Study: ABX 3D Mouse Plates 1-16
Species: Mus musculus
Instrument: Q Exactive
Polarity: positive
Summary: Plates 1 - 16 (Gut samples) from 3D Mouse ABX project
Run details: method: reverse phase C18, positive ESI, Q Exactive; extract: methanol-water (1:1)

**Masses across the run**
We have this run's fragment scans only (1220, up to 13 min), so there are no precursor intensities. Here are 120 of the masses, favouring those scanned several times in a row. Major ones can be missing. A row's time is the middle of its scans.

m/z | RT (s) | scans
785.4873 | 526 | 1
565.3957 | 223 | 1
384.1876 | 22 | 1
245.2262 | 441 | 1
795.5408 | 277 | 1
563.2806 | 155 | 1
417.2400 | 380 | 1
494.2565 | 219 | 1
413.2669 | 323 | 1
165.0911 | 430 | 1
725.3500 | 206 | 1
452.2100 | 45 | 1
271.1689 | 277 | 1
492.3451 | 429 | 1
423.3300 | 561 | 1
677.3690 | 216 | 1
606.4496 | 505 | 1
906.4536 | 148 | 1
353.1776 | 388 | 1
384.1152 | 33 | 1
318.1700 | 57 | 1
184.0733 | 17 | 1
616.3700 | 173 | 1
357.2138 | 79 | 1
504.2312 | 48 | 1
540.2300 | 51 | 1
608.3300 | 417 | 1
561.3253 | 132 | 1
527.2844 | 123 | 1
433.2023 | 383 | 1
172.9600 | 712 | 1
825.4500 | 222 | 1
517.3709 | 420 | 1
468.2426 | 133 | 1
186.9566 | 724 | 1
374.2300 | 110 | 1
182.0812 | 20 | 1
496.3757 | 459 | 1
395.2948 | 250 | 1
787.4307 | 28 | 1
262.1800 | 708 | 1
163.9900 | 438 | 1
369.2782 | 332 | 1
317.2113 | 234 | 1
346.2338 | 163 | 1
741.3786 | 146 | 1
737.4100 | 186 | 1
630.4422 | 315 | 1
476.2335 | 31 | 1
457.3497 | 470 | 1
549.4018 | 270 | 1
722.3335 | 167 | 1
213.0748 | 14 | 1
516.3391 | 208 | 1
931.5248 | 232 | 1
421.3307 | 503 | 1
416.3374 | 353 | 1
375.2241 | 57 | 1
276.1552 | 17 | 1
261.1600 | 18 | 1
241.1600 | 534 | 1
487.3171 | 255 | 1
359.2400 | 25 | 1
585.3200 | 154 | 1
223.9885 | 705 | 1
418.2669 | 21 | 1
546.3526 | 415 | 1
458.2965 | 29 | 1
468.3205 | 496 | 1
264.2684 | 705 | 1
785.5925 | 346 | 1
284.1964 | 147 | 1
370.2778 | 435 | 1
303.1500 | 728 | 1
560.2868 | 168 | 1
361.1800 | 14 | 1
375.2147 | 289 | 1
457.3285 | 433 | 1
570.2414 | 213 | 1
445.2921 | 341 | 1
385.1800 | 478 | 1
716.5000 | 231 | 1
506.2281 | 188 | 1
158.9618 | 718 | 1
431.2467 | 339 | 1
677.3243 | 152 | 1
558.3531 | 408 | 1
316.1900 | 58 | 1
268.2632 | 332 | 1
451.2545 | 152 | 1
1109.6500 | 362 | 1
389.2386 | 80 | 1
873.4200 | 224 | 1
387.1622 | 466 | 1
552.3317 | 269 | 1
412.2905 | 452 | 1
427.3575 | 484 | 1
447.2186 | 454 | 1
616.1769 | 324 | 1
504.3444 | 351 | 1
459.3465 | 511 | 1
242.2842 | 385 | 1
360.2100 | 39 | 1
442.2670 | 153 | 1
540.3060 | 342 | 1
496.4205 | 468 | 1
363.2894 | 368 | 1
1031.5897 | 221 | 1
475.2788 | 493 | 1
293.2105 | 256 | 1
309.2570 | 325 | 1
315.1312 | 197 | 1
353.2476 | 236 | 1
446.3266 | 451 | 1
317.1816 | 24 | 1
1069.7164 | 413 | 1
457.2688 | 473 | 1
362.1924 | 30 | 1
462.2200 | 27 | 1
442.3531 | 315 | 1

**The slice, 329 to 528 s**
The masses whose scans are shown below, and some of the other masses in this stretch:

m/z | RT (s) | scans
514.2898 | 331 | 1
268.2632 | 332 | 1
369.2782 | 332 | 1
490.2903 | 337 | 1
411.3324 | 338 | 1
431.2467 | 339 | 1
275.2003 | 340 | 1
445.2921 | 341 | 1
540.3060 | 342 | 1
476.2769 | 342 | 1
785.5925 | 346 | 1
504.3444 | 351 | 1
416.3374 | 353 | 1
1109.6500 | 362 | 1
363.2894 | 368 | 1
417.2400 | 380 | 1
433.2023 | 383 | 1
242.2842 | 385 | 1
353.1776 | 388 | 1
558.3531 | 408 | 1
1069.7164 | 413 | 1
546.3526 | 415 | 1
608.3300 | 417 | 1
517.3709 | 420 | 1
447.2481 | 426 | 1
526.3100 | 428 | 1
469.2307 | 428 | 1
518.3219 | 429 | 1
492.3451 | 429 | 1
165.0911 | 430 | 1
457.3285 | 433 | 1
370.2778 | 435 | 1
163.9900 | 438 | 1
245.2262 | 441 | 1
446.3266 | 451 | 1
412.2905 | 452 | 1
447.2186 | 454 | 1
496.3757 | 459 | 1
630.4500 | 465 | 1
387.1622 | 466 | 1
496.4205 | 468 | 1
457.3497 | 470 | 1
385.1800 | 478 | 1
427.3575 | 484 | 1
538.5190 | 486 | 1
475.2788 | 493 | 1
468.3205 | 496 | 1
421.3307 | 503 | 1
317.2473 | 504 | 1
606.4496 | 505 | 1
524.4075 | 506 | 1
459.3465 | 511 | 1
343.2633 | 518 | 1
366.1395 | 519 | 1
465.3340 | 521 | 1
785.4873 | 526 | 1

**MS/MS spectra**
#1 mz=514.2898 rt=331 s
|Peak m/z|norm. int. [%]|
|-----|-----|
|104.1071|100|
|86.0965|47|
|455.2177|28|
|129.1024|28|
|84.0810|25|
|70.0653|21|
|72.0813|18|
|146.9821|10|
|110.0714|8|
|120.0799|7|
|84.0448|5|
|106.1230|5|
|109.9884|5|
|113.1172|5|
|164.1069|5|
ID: [M+Na]+ of LPC 16:2, C24H46NO7P.
Assigned peaks: 455.2177 = C21H37NaO7P+; 164.1069 = C10H14NO+; 146.9821 = C2H5NaO4P+; 120.0799 = C8H10N+; 109.9884 = C4NO3+; 104.1071 = C5H14NO+; 86.0965 = C5H12N+; 84.0810 = C5H10N+; 84.0448 = C4H6NO+; 72.0813 = C4H10N+; 70.0653 = C4H8N+

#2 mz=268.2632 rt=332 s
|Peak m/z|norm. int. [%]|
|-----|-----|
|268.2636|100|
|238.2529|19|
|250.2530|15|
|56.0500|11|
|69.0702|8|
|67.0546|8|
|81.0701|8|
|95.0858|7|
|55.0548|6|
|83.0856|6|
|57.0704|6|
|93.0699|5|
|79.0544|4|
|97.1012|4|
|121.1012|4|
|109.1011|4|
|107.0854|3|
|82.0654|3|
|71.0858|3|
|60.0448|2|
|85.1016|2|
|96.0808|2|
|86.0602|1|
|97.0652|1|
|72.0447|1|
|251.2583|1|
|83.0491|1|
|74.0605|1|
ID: Ion formula C17H34NO+; adduct and structure open.
Assigned peaks: 268.2636 = C17H34NO+ precursor; 250.2530 = C17H32N+; 238.2529 = C16H32N+; 121.1012 = C9H13+; 109.1011 = C8H13+; 107.0854 = C8H11+; 97.1012 = C7H13+; 97.0652 = C6H9O+; 96.0808 = C6H10N+; 95.0858 = C7H11+; 93.0699 = C7H9+; 86.0602 = C4H8NO+; 85.1016 = C6H13+; 83.0856 = C6H11+; 83.0491 = C5H7O+; 82.0654 = C5H8N+; 81.0701 = C6H9+; 79.0544 = C6H7+; 74.0605 = C3H8NO+; 72.0447 = C3H6NO+; 71.0858 = C5H11+; 69.0702 = C5H9+; 67.0546 = C5H7+; 60.0448 = C2H6NO+; 57.0704 = C4H9+; 56.0500 = C3H6N+; 55.0548 = C4H7+

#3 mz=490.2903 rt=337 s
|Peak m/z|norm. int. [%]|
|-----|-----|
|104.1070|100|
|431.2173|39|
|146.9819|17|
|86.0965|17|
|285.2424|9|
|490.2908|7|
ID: Lipid LPC 14:0 (C22H46NO7P, [M+Na]+), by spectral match. (lysophosphatidylcholine).
Assigned peaks: 490.2908 = C22H46NNaO7P+ precursor; 431.2173 = C19H37NaO7P+; 285.2424 = C17H33O3+; 146.9819 = C2H5NaO4P+; 104.1070 = C5H14NO+; 86.0965 = C5H12N+

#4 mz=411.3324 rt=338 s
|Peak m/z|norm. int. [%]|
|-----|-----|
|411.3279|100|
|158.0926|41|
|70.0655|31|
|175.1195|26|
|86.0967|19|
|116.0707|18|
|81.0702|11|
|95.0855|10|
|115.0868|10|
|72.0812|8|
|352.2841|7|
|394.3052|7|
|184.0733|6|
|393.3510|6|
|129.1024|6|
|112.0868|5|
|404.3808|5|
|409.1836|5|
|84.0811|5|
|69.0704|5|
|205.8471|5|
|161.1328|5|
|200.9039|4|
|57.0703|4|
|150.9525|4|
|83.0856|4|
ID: Tentative: FA 16:1 amide of arginine (C22H42N4O3, [M+H]+). Compound class: N-acyl amide.
Assigned peaks: 352.2841 = C21H38NO3+; 175.1195 = C6H15N4O2+; 158.0926 = C6H12N3O2+; 116.0707 = C5H10NO2+; 115.0868 = C5H11N2O+; 112.0868 = C5H10N3+; 95.0855 = C7H11+; 84.0811 = C5H10N+; 83.0856 = C6H11+; 81.0702 = C6H9+; 72.0812 = C4H10N+; 70.0655 = C4H8N+; 69.0704 = C5H9+; 57.0703 = C4H9+

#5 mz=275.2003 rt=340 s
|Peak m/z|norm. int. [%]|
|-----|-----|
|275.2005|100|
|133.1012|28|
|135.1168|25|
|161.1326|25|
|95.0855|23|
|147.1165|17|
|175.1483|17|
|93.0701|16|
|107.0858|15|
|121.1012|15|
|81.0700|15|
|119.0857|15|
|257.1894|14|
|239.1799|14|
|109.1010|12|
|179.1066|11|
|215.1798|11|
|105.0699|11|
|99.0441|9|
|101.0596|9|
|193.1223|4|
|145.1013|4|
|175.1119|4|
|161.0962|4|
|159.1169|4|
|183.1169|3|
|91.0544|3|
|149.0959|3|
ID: Ion formula C18H27O2+; adduct and structure open.
Assigned peaks: 275.2005 = C18H27O2+ precursor; 257.1894 = C18H25O+; 239.1799 = C18H23+; 215.1798 = C16H23+; 193.1223 = C12H17O2+; 179.1066 = C11H15O2+; 175.1483 = C13H19+; 175.1119 = C12H15O+; 161.1326 = C12H17+; 161.0962 = C11H13O+; 159.1169 = C12H15+; 149.0959 = C10H13O+; 147.1165 = C11H15+; 145.1013 = C11H13+; 135.1168 = C10H15+; 133.1012 = C10H13+; 121.1012 = C9H13+; 119.0857 = C9H11+; 109.1010 = C8H13+; 107.0858 = C8H11+; 105.0699 = C8H9+; 101.0596 = C5H9O2+; 99.0441 = C5H7O2+; 95.0855 = C7H11+; 93.0701 = C7H9+; 91.0544 = C7H7+; 81.0700 = C6H9+

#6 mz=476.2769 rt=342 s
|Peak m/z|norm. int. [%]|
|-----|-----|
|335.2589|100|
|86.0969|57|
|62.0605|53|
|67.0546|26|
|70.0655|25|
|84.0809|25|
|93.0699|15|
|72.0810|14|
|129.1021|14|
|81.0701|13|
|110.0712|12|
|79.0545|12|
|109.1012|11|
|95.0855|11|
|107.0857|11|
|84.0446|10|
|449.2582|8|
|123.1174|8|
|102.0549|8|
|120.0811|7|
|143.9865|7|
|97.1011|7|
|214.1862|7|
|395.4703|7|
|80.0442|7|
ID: Level 3: LPE 18:3 | C23H42NO7P | [M+H]+.
Assigned peaks: 335.2589 = C21H35O3+; 123.1174 = C9H15+; 120.0811 = C8H10N+; 109.1012 = C8H13+; 107.0857 = C8H11+; 102.0549 = C4H8NO2+; 97.1011 = C7H13+; 95.0855 = C7H11+; 93.0699 = C7H9+; 84.0809 = C5H10N+; 84.0446 = C4H6NO+; 81.0701 = C6H9+; 79.0545 = C6H7+; 72.0810 = C4H10N+; 70.0655 = C4H8N+; 67.0546 = C5H7+; 62.0605 = C2H8NO+

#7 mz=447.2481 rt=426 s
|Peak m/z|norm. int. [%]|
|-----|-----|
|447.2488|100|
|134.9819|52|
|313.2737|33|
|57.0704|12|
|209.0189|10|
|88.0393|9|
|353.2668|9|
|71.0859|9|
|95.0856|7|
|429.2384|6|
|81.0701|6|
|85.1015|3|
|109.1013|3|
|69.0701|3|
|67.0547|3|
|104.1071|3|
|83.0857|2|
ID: [M+Na]+ of C20H41O7P; a weak lead is CCCCCCCCCCCCCCCC(=O)OCC(O)COP(=O)(O)OC or something close to it. Class: Glycerophospholipids.
Assigned peaks: 447.2488 = C20H41NaO7P+ precursor; 429.2384 = C20H39NaO6P+; 353.2668 = C19H38NaO4+; 313.2737 = C19H37O3+; 209.0189 = C4H11NaO6P+; 134.9819 = CH5NaO4P+; 109.1013 = C8H13+; 95.0856 = C7H11+; 85.1015 = C6H13+; 83.0857 = C6H11+; 81.0701 = C6H9+; 71.0859 = C5H11+; 69.0701 = C5H9+; 67.0547 = C5H7+; 57.0704 = C4H9+

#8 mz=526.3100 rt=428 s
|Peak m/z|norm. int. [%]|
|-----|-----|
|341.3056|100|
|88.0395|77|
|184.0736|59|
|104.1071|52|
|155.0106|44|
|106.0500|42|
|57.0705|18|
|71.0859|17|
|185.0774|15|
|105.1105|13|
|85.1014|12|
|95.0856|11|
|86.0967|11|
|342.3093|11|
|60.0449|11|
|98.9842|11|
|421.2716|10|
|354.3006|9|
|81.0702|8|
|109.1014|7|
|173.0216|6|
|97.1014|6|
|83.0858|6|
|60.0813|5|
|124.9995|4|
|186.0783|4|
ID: Small ions: 109.1014 C8H13+, 106.0500 C3H8NO3+, 104.1071 C5H14NO+, 97.1014 C7H13+, 95.0856 C7H11+, 88.0395 C3H6NO2+, 86.0967 C5H12N+, 85.1014 C6H13+, 83.0858 C6H11+, 81.0702 C6H9+, 71.0859 C5H11+, 60.0449 C2H6NO+, 57.0705 C4H9+. Formula: undetermined. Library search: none.

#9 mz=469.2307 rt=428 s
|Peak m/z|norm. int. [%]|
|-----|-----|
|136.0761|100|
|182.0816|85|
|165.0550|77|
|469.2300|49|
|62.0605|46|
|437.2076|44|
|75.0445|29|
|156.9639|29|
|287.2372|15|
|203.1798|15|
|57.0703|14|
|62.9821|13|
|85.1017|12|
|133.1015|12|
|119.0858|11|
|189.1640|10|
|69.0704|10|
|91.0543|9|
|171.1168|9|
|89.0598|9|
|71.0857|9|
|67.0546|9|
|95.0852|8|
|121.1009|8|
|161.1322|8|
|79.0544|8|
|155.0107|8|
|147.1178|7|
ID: Appears at about the same time as scan 7, and the two masses fit one molecule, C20H41O7P, as [M+Na]+ there and [M+2Na-H]+ here. From this scan alone: Small ions: 171.1168 C13H15+, 161.1322 C12H17+, 136.0761 C8H10NO+, 133.1015 C10H13+, 121.1009 C9H13+, 119.0858 C9H11+, 95.0852 C7H11+, 91.0543 C7H7+, 89.0598 C4H9O2+, 85.1017 C6H13+, 79.0544 C6H7+, 75.0445 C3H7O2+, 71.0857 C5H11+, 69.0704 C5H9+, 67.0546 C5H7+, 62.0605 C2H8NO+, 57.0703 C4H9+. Formula: undetermined. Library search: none.

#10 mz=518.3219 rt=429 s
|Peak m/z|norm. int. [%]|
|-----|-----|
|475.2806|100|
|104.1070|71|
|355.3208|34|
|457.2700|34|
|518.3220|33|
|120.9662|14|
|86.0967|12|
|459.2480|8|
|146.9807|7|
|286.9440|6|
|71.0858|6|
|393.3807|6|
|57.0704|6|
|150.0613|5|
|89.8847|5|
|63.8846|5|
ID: Tentatively the lipid LPE 19:0 (C24H50NO7P, [M+Na]+).
Assigned peaks: 518.3220 = C24H50NNaO7P+ precursor; 475.2806 = C22H45NaO7P+; 459.2480 = C21H41NaO7P+; 457.2700 = C22H43NaO6P+; 355.3208 = C22H43O3+; 104.1070 = C5H14NO+; 86.0967 = C5H12N+; 71.0858 = C5H11+; 57.0704 = C4H9+

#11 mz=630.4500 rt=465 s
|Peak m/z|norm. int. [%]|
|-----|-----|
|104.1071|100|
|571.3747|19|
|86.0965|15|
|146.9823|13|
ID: Tentatively the lipid LPC 24:0 (C32H66NO7P, [M+Na]+).
Assigned peaks: 571.3747 = C29H57NaO7P+; 146.9823 = C2H5NaO4P+; 104.1071 = C5H14NO+; 86.0965 = C5H12N+

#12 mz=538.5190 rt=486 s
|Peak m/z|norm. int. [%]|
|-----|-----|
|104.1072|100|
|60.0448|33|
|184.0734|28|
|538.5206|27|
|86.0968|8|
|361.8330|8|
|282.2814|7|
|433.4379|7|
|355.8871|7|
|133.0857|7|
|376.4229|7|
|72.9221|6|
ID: Tentative composition C34H68NO3+. This spectrum alone may not be enough to confirm it.
Assigned peaks: 538.5206 = C34H68NO3+ precursor; 104.1072 = C5H14NO+; 86.0968 = C5H12N+; 60.0448 = C2H6NO+

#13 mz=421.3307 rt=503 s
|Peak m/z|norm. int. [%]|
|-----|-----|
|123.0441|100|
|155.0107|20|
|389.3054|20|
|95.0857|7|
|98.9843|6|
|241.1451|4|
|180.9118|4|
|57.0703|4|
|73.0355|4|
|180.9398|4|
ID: Likely formula C26H44O4 ([M+H]+, ion C26H45O4+).
Assigned peaks: 389.3054 = C25H41O3+; 123.0441 = C7H7O2+; 95.0857 = C7H11+; 57.0703 = C4H9+

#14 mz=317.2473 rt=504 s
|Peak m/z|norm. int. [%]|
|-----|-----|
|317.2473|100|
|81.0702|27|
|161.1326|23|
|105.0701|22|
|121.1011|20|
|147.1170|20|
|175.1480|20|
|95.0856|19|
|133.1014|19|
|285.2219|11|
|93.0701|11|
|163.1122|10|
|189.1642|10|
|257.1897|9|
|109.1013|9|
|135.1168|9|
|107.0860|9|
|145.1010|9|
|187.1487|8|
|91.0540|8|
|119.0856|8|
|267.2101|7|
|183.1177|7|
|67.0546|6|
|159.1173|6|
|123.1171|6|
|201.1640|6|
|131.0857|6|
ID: Ion formula C21H33O2+; adduct and structure open.
Assigned peaks: 317.2473 = C21H33O2+ precursor; 285.2219 = C20H29O+; 267.2101 = C20H27+; 257.1897 = C18H25O+; 201.1640 = C15H21+; 189.1642 = C14H21+; 187.1487 = C14H19+; 175.1480 = C13H19+; 163.1122 = C11H15O+; 161.1326 = C12H17+; 159.1173 = C12H15+; 147.1170 = C11H15+; 145.1010 = C11H13+; 135.1168 = C10H15+; 133.1014 = C10H13+; 131.0857 = C10H11+; 123.1171 = C9H15+; 121.1011 = C9H13+; 119.0856 = C9H11+; 109.1013 = C8H13+; 107.0860 = C8H11+; 105.0701 = C8H9+; 95.0856 = C7H11+; 93.0701 = C7H9+; 91.0540 = C7H7+; 81.0702 = C6H9+; 67.0546 = C5H7+

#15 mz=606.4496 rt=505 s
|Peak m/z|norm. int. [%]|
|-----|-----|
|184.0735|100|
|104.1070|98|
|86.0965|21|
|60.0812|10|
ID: Lipid: LPC 24:1 (C32H64NO7P, [M+H]+).
Assigned peaks: 184.0735 = C5H15NO4P+; 104.1070 = C5H14NO+; 86.0965 = C5H12N+; 60.0812 = C3H10N+

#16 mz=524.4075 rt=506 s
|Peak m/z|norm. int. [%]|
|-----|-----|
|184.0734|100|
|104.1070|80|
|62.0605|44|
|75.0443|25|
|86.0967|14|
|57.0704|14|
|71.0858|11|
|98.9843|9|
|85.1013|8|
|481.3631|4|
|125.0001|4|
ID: Likely formula C27H58NO6P ([M+H]+, ion C27H59NO6P+). Class: Glycerophospholipids.
Assigned peaks: 184.0734 = C5H15NO4P+; 125.0001 = C2H6O4P+; 104.1070 = C5H14NO+; 98.9843 = H4O4P+; 86.0967 = C5H12N+; 85.1013 = C6H13+; 75.0443 = C3H7O2+; 71.0858 = C5H11+; 62.0605 = C2H8NO+; 57.0704 = C4H9+

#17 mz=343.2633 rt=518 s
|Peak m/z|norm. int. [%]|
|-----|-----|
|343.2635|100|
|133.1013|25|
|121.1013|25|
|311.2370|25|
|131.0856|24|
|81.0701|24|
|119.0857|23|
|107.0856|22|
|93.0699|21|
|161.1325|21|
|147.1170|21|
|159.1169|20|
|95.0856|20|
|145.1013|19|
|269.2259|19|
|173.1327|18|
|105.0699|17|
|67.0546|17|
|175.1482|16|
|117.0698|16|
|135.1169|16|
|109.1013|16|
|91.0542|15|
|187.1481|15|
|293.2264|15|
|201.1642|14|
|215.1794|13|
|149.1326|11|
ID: Ion formula C23H35O2+; adduct and structure open. Class: Fatty Acyls.
Assigned peaks: 343.2635 = C23H35O2+ precursor; 311.2370 = C22H31O+; 293.2264 = C22H29+; 269.2259 = C20H29+; 215.1794 = C16H23+; 201.1642 = C15H21+; 187.1481 = C14H19+; 175.1482 = C13H19+; 173.1327 = C13H17+; 161.1325 = C12H17+; 159.1169 = C12H15+; 149.1326 = C11H17+; 147.1170 = C11H15+; 145.1013 = C11H13+; 135.1169 = C10H15+; 133.1013 = C10H13+; 131.0856 = C10H11+; 121.1013 = C9H13+; 119.0857 = C9H11+; 117.0698 = C9H9+; 109.1013 = C8H13+; 107.0856 = C8H11+; 105.0699 = C8H9+; 95.0856 = C7H11+; 93.0699 = C7H9+; 91.0542 = C7H7+; 81.0701 = C6H9+; 67.0546 = C5H7+

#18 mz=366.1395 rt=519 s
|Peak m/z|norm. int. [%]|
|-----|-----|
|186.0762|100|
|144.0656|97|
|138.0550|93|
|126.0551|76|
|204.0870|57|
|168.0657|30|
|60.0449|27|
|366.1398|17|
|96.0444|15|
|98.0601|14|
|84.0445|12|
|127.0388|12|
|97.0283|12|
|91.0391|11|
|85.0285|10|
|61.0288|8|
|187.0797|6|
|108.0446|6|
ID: Ion formula C14H24NO10+; adduct and structure open. Class: Organooxygen compounds.
Assigned peaks: 366.1398 = C14H24NO10+ precursor; 204.0870 = C8H14NO5+; 186.0762 = C8H12NO4+; 168.0657 = C8H10NO3+; 144.0656 = C6H10NO3+; 138.0550 = C7H8NO2+; 127.0388 = C6H7O3+; 126.0551 = C6H8NO2+; 108.0446 = C6H6NO+; 98.0601 = C5H8NO+; 97.0283 = C5H5O2+; 96.0444 = C5H6NO+; 91.0391 = C3H7O3+; 85.0285 = C4H5O2+; 84.0445 = C4H6NO+; 61.0288 = C2H5O2+; 60.0449 = C2H6NO+

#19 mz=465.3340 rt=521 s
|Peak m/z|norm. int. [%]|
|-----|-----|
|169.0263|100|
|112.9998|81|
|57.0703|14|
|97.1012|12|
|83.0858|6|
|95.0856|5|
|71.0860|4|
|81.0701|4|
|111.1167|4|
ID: Formula candidates: C24H50O6P+, score 0.76. Top candidate: [M+H]+ of C24H49O6P. Assuming C24H50O6P+: peaks explained: 169.0263 C4H10O5P+, 112.9998 CH6O4P+, 111.1167 C8H15+, 97.1012 C7H13+, 95.0856 C7H11+, 83.0858 C6H11+, 81.0701 C6H9+, 71.0860 C5H11+, 57.0703 C4H9+. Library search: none.

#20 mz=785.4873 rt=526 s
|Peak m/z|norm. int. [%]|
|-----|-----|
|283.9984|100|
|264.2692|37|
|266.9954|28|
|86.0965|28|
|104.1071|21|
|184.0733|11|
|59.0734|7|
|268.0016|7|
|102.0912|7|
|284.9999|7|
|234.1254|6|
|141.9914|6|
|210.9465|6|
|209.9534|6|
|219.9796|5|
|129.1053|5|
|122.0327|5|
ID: Small ions: 104.1071 C5H14NO+, 102.0912 C5H12NO+, 86.0965 C5H12N+. Formula: undetermined. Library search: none.

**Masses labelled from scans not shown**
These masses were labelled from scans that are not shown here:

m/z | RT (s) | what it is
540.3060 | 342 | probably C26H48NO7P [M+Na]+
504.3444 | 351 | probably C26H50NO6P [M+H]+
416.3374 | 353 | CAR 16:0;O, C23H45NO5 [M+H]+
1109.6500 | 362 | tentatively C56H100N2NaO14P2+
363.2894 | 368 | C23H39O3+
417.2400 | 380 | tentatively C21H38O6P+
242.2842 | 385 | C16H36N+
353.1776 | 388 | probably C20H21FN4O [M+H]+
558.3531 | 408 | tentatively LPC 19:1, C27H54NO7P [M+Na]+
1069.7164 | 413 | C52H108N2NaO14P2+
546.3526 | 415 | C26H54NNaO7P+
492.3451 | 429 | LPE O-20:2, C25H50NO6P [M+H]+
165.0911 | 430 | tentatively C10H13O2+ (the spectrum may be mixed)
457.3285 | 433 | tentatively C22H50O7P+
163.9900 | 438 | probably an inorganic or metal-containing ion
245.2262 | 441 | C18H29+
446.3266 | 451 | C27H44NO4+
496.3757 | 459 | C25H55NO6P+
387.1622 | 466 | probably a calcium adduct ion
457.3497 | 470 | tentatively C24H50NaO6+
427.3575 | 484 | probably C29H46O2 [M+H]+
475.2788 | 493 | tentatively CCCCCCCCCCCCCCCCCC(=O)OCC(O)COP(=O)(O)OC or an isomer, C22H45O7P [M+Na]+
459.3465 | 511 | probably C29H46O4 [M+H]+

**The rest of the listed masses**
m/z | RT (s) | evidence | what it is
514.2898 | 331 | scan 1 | LPC 16:2, C24H46NO7P [M+Na]+
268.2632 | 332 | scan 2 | C17H34NO+
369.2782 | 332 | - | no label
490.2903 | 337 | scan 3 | putatively LPC 14:0, C22H46NO7P [M+Na]+
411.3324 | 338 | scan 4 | tentatively FA 16:1 amide of arginine or an isomer, C22H42N4O3 [M+H]+
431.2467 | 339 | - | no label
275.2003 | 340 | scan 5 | C18H27O2+
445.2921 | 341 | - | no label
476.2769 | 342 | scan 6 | LPE 18:3, C23H42NO7P [M+H]+
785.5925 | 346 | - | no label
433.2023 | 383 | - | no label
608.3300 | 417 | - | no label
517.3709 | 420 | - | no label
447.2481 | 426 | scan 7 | tentatively CCCCCCCCCCCCCCCC(=O)OCC(O)COP(=O)(O)OC or an isomer, C20H41O7P [M+Na]+
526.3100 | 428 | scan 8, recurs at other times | no label (perhaps background, or a peak's tail)
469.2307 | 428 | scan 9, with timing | probably [M+2Na-H]+ of the molecule that gives 447.2481 (tentatively CCCCCCCCCCCCCCCC(=O)OCC(O)COP(=O)(O)OC or an isomer)
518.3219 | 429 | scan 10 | tentatively LPE 19:0, C24H50NO7P [M+Na]+
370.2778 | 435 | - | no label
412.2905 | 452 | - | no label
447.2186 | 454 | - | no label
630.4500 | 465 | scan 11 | tentatively LPC 24:0, C32H66NO7P [M+Na]+
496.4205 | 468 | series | likely an ethoxylated polymer, one of a series with steps of C2H4O
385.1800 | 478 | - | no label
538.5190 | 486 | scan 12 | tentatively C34H68NO3+
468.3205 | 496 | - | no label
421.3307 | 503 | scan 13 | probably C26H44O4 [M+H]+
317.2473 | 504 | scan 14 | C21H33O2+
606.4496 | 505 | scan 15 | LPC 24:1, C32H64NO7P [M+H]+
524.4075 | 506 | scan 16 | probably C27H58NO6P [M+H]+
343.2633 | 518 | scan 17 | C23H35O2+
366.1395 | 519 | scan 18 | C14H24NO10+
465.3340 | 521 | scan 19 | no label
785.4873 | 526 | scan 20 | no label

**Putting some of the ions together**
- At 426 s, 2 masses probably come from one molecule, tentatively CCCCCCCCCCCCCCCC(=O)OCC(O)COP(=O)(O)OC or an isomer (C20H41O7P): 447.2481 [M+Na]+ and 469.2307 [M+2Na-H]+.